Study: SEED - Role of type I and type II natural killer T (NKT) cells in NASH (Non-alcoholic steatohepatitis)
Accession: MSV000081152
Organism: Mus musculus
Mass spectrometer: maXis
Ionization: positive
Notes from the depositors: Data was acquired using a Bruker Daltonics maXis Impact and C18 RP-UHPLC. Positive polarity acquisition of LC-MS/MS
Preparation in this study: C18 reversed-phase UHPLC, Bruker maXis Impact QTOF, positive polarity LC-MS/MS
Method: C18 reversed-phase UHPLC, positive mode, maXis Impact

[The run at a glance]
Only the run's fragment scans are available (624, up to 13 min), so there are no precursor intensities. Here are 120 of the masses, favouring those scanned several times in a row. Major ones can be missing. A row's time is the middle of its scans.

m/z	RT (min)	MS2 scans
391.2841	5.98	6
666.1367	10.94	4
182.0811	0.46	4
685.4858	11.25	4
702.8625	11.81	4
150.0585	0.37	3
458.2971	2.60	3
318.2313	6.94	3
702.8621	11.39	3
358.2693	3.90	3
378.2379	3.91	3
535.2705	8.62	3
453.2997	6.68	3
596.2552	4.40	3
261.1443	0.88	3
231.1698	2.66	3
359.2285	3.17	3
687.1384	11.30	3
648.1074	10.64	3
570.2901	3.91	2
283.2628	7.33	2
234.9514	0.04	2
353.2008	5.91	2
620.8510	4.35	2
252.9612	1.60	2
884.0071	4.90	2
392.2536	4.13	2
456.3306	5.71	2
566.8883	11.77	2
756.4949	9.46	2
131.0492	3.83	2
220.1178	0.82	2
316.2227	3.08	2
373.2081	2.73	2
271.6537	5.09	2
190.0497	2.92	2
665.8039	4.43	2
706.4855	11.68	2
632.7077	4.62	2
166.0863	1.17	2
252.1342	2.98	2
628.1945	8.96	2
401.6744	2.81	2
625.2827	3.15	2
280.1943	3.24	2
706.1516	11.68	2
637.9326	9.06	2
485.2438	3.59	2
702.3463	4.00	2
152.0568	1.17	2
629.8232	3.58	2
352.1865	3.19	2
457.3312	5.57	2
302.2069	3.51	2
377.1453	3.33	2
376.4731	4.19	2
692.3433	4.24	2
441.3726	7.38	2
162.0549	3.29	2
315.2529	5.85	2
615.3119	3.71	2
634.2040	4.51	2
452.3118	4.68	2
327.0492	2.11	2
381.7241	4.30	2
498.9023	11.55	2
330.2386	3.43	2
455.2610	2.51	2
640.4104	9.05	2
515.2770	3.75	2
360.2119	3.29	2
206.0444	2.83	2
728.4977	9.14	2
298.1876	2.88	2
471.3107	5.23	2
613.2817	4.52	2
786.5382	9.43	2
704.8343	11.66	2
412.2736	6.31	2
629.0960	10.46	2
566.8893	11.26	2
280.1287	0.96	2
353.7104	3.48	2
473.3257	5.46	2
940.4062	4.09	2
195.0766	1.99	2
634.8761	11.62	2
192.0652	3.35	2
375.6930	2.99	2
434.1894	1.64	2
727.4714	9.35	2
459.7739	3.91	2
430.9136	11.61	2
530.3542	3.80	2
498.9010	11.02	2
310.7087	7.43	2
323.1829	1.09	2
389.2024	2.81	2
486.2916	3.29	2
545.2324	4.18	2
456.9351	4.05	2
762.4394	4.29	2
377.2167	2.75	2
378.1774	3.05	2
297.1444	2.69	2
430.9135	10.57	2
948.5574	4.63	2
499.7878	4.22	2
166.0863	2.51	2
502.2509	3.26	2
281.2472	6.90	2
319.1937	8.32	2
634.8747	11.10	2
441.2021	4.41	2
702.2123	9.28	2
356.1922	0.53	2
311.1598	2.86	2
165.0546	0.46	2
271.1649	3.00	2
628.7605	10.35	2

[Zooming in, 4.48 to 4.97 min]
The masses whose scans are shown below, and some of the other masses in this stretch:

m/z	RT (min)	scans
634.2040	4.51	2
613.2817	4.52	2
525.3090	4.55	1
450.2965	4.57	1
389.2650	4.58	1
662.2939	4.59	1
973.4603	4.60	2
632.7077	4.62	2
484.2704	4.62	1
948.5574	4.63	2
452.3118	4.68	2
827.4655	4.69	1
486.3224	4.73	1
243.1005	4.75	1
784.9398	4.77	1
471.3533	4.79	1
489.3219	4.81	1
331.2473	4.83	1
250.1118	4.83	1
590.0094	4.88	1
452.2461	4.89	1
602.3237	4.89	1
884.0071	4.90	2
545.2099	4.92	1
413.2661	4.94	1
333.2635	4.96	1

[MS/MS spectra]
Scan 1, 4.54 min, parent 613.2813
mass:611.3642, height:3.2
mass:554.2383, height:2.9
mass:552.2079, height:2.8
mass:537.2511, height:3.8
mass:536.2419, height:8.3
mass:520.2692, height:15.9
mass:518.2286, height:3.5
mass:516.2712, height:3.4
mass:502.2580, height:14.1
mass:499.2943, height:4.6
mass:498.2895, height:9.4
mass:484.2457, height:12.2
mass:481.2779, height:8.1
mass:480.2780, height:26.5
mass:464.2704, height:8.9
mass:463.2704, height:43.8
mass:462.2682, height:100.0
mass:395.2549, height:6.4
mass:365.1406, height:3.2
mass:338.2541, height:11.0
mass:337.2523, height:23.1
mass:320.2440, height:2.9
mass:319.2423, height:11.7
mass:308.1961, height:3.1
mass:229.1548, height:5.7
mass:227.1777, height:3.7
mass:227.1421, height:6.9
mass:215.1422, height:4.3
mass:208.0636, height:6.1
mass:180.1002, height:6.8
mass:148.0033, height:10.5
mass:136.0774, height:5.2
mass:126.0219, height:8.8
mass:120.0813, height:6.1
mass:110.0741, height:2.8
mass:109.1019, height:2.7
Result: Best ion formula, uncertain: C26H49N2O10S2+.

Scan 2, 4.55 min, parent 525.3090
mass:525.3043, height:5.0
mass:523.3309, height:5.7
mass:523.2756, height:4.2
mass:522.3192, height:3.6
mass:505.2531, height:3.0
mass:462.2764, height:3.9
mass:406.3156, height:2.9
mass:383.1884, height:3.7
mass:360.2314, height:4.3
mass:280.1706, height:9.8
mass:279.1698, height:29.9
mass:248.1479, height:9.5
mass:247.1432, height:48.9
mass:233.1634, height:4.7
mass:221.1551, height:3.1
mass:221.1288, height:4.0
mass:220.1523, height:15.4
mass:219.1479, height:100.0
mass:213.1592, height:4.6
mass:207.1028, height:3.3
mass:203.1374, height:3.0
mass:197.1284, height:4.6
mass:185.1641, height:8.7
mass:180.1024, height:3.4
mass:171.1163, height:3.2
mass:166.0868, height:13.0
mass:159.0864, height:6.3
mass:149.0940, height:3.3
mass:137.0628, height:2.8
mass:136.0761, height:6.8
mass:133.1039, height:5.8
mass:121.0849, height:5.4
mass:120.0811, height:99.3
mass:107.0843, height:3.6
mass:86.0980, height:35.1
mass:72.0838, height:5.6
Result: Likely formula C29H40N4O5 ([M+H]+, ion C29H41N4O5+).

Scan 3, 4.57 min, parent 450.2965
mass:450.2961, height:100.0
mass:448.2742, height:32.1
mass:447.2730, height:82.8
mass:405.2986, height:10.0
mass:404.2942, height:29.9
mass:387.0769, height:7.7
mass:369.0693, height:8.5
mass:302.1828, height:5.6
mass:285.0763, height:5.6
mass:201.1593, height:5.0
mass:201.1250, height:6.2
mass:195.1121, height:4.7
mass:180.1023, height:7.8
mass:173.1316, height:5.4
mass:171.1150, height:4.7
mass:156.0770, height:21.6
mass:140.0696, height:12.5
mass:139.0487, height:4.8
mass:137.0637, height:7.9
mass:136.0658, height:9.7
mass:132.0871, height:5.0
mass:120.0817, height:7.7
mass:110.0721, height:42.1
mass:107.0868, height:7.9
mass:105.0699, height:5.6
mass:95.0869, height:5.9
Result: Best ion formula, uncertain: C24H40N3O5+. This scan alone may not settle the call.

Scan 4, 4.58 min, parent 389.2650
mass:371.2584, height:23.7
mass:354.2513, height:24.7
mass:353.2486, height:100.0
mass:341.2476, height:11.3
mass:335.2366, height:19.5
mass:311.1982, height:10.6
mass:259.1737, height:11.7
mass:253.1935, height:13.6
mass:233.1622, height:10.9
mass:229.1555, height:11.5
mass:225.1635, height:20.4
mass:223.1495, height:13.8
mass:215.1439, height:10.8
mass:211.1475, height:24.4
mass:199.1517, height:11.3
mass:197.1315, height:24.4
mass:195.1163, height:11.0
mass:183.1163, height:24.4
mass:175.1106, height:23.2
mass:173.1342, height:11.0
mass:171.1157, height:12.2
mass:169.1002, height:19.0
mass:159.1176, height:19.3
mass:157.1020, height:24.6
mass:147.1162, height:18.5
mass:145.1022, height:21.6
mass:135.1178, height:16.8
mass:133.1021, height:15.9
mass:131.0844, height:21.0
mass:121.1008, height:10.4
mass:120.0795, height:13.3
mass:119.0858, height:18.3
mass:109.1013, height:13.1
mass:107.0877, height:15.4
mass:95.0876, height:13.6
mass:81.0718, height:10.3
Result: Small ions: 119.0858 C9H11+, 109.1013 C8H13+. Formula: undetermined. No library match.

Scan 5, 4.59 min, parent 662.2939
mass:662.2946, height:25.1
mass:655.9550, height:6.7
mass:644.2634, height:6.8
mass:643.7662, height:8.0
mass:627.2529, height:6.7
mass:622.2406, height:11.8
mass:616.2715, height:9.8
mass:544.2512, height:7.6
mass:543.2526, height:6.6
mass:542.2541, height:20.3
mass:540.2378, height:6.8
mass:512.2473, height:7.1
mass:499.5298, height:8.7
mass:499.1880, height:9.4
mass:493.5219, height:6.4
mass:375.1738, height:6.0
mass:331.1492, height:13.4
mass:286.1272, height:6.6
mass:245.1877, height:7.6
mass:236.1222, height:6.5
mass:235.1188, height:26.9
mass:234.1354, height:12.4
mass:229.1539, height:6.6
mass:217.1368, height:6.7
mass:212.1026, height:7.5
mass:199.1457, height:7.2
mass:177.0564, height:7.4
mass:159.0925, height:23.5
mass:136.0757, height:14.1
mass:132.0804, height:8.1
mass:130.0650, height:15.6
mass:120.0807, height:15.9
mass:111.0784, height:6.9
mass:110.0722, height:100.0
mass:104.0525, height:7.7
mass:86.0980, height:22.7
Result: Small ions: 136.0757 C8H10NO+, 130.0650 C9H8N+, 120.0807 C8H10N+. Commonly read as 130.0650 (indole methylene), 120.0807 (phenylalanine immonium), though other structures fit. Formula: undetermined. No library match.

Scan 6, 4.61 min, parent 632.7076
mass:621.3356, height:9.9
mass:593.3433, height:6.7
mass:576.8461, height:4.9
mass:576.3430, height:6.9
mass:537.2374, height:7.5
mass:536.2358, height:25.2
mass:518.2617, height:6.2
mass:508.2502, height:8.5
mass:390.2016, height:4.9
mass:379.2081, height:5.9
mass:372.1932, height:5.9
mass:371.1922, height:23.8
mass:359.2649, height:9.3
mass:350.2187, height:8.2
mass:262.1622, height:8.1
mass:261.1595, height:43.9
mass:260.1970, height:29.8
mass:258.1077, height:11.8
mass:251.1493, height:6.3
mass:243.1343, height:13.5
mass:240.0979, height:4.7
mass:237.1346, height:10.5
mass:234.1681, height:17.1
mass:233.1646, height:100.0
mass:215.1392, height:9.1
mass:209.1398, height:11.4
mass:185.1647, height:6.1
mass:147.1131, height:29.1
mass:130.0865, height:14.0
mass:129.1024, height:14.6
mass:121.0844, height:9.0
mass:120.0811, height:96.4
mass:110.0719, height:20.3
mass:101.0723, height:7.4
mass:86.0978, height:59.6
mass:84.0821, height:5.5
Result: Small ions: 147.1131 C6H15N2O2+, 130.0865 C6H12NO2+, 129.1024 C6H13N2O+, 120.0811 C8H10N+. Commonly read as 120.0811 (phenylalanine immonium), though other structures fit. Formula: undetermined. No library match.

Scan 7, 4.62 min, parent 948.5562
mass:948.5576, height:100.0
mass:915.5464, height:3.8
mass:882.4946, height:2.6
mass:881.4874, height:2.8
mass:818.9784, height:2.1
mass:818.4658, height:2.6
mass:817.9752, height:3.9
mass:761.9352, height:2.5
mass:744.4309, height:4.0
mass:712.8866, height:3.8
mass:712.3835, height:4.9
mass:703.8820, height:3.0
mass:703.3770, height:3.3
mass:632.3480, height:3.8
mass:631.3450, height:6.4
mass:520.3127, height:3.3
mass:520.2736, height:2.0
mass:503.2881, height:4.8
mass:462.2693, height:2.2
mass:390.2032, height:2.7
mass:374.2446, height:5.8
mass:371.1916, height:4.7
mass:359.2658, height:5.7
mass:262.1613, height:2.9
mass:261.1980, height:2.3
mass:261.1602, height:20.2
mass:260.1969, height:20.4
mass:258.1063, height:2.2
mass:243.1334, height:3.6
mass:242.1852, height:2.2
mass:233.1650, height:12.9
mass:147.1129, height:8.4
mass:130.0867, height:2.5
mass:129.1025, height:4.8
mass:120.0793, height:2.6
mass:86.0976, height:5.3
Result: Best ion formula, uncertain: C49H74N9O10+.
Peaks: 129.1025: C6H13N2O+; 130.0867: C6H12NO2+; 147.1129: C6H15N2O2+; 233.1650: C14H21N2O+; 243.1334: C11H19N2O4+; 260.1969: C12H26N3O3+; 261.1602: C15H21N2O2+; 359.2658: C17H35N4O4+; 371.1916: C15H31O10+; 374.2446: C21H32N3O3+; 631.3450: C31H47N6O8+; 703.3770: C33H51N8O9+; 744.4309: C37H58N7O9+; 948.5576: precursor

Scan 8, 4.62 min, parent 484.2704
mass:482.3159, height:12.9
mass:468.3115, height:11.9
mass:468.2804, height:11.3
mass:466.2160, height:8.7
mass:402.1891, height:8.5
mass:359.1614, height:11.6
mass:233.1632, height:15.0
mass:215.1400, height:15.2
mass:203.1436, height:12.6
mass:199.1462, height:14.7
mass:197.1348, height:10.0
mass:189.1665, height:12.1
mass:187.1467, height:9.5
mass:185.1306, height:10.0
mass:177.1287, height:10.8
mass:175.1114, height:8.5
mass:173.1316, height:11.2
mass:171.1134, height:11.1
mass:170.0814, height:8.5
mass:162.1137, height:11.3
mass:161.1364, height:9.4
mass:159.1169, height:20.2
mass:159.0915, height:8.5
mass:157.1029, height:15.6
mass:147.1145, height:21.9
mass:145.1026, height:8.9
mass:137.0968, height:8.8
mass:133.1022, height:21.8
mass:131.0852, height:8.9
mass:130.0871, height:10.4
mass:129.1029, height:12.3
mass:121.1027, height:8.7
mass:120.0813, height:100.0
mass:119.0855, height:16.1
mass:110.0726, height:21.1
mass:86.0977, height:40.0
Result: Best ion formula, uncertain: C29H34N5O2+.
Peaks: 119.0855: C9H11+; 120.0813: C8H10N+; 129.1029: C6H13N2O+; 130.0871: C6H12NO2+; 131.0852: C10H11+; 133.1022: C10H13+; 137.0968: C9H13O+; 159.0915: C10H11N2+; 159.1169: C12H15+; 171.1134: C8H15N2O2+; 175.1114: C12H15O+; 203.1436: C14H19O+; 233.1632: C12H19N5+•

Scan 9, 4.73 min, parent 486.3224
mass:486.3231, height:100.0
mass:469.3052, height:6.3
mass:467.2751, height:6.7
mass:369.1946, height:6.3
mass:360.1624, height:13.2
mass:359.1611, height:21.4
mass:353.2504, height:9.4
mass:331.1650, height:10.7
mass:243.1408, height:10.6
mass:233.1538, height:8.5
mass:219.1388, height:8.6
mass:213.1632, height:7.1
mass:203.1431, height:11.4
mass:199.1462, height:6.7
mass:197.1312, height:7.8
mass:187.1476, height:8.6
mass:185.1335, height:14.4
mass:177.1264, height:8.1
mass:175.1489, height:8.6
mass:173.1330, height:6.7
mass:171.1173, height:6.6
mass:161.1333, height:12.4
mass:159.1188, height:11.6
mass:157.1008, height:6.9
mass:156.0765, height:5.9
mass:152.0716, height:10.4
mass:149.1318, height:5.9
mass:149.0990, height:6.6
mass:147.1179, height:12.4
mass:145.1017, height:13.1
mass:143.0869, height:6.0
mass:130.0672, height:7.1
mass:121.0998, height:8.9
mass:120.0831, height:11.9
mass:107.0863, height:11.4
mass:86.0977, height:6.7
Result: Ion formula C29H44NO5+; adduct and structure open. This scan alone may not settle the call.

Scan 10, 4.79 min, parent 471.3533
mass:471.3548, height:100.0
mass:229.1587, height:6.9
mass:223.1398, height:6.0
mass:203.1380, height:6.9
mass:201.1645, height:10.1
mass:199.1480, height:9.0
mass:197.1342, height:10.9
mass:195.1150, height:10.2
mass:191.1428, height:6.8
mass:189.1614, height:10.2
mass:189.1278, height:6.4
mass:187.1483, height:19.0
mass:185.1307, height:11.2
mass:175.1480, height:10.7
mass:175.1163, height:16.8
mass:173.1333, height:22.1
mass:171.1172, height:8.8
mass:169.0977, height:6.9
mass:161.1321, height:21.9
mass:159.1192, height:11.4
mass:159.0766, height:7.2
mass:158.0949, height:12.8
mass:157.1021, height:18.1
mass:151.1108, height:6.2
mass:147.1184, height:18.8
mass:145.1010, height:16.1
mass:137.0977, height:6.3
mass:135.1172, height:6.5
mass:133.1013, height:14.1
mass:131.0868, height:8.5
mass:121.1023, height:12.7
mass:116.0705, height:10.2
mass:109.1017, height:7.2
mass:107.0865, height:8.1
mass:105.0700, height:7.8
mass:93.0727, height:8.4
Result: Ion formula C24H47N4O5+; adduct and structure open. This scan alone may not settle the call.
Peaks: 105.0700: C8H9+; 107.0865: C8H11+; 109.1017: C8H13+; 116.0705: C5H10NO2+; 121.1023: C9H13+; 133.1013: C10H13+; 135.1172: C10H15+; 145.1010: C11H13+; 151.1108: C8H13N3+•; 157.1021: C12H13+; 159.0766: C6H11N2O3+; 161.1321: C12H17+; 169.0977: C8H13N2O2+; 171.1172: C13H15+; 173.1333: C13H17+; 175.1480: C13H19+; 187.1483: C14H19+; 189.1278: C13H17O+; 191.1428: C13H19O+; 199.1480: C15H19+; 201.1645: C15H21+; 223.1398: C7H19N4O4+; 229.1587: C16H21O+; 471.3548: precursor

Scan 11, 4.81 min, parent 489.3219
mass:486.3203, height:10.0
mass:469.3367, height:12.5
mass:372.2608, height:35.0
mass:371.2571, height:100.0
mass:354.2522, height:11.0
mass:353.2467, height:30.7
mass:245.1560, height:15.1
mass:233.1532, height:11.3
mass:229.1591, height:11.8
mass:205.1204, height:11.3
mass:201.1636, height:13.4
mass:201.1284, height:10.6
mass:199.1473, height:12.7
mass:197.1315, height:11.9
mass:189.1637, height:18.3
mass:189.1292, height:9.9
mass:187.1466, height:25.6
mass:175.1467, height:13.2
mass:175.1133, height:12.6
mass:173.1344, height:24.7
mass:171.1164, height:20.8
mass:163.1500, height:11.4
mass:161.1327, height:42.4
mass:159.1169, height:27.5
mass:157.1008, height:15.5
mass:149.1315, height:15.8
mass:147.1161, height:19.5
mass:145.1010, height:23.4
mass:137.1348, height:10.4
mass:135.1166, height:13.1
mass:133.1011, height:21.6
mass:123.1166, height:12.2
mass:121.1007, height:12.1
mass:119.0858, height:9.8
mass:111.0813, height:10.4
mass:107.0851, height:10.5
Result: Small ions: 161.1327 C12H17+, 159.1169 C12H15+, 145.1010 C11H13+, 135.1166 C10H15+, 133.1011 C10H13+, 123.1166 C9H15+, 119.0858 C9H11+. Formula: undetermined. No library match.

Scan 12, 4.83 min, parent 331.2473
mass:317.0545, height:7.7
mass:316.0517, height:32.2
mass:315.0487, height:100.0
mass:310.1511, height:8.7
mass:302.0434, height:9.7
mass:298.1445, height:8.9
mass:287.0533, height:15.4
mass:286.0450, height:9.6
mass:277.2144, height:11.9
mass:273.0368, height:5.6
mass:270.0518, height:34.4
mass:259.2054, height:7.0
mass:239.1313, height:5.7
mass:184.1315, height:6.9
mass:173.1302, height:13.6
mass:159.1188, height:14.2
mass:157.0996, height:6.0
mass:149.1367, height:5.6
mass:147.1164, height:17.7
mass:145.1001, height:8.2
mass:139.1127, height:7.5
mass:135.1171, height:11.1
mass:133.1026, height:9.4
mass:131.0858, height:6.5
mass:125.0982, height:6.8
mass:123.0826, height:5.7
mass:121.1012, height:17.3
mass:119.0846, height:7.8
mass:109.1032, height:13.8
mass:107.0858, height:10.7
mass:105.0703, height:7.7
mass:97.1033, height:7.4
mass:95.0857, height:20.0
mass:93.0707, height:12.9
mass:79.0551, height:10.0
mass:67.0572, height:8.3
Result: Best ion formula, uncertain: C18H35O5+. This scan alone may not settle the call. Much of the strong signal is not assigned to this ion.

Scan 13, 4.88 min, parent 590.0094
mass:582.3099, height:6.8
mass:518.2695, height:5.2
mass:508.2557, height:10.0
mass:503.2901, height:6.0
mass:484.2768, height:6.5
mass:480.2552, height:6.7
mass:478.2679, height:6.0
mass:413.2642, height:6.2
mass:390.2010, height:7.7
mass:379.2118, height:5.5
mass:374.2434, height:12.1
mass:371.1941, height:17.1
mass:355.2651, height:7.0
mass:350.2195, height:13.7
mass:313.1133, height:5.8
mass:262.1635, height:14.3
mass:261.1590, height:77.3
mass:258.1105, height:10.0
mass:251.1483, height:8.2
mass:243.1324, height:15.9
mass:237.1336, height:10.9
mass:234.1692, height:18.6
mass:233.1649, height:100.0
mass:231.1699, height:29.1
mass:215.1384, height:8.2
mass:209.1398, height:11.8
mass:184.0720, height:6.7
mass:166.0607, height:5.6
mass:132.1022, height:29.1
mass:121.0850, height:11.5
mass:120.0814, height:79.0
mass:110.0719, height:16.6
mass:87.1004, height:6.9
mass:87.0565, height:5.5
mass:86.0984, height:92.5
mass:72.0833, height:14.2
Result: Small ions: 132.1022 C6H14NO2+, 120.0814 C8H10N+, 110.0719 C5H8N3+. Commonly read as 120.0814 (phenylalanine immonium), 110.0719 (histidine immonium), though other structures fit. Formula: undetermined. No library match.

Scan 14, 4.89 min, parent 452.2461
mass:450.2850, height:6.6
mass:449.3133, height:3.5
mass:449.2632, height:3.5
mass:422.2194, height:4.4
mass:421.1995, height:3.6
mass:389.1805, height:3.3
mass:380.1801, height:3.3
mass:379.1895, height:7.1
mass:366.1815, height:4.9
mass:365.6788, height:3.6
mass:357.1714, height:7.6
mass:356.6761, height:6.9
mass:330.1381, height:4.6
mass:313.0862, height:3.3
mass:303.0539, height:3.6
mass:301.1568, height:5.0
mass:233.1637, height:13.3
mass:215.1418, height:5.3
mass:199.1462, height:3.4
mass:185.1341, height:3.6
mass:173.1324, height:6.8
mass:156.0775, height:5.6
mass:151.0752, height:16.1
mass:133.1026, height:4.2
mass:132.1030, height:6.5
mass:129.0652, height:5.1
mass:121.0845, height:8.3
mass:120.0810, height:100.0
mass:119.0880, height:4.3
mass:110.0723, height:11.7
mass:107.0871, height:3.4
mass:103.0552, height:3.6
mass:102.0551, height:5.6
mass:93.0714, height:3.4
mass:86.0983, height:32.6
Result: Small ions: 173.1324 C13H17+, 156.0775 C6H10N3O2+, 120.0810 C8H10N+, 102.0551 C4H8NO2+. Commonly read as 120.0810 (phenylalanine immonium), though other structures fit. Formula: undetermined. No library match.

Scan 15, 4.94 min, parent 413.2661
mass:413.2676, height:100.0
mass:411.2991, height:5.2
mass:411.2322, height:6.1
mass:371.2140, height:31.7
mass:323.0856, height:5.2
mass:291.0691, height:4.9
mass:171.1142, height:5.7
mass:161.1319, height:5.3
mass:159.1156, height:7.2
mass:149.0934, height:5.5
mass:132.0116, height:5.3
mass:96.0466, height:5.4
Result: Best ion formula, uncertain: C24H38NaO4+.

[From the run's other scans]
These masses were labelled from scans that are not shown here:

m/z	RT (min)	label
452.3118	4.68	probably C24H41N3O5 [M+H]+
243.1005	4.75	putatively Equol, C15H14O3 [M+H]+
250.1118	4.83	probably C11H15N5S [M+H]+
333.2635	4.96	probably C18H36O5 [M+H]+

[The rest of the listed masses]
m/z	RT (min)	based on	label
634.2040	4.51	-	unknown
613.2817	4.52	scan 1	tentatively C26H49N2O10S2+
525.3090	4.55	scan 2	probably C29H40N4O5 [M+H]+
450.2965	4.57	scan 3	tentatively C24H40N3O5+
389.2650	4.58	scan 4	unknown
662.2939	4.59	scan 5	unknown
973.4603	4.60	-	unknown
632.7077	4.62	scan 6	unknown
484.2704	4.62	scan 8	tentatively C29H34N5O2+
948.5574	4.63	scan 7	tentatively C49H74N9O10+
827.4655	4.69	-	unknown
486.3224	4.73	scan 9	probably C29H44NO5+
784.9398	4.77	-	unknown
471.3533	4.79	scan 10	probably C24H47N4O5+
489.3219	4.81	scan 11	unknown
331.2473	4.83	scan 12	tentatively C18H35O5+ (the spectrum may be mixed)
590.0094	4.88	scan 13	unknown
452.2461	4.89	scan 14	unknown
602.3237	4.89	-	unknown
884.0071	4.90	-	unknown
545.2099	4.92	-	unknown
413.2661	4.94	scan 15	tentatively C24H38NaO4+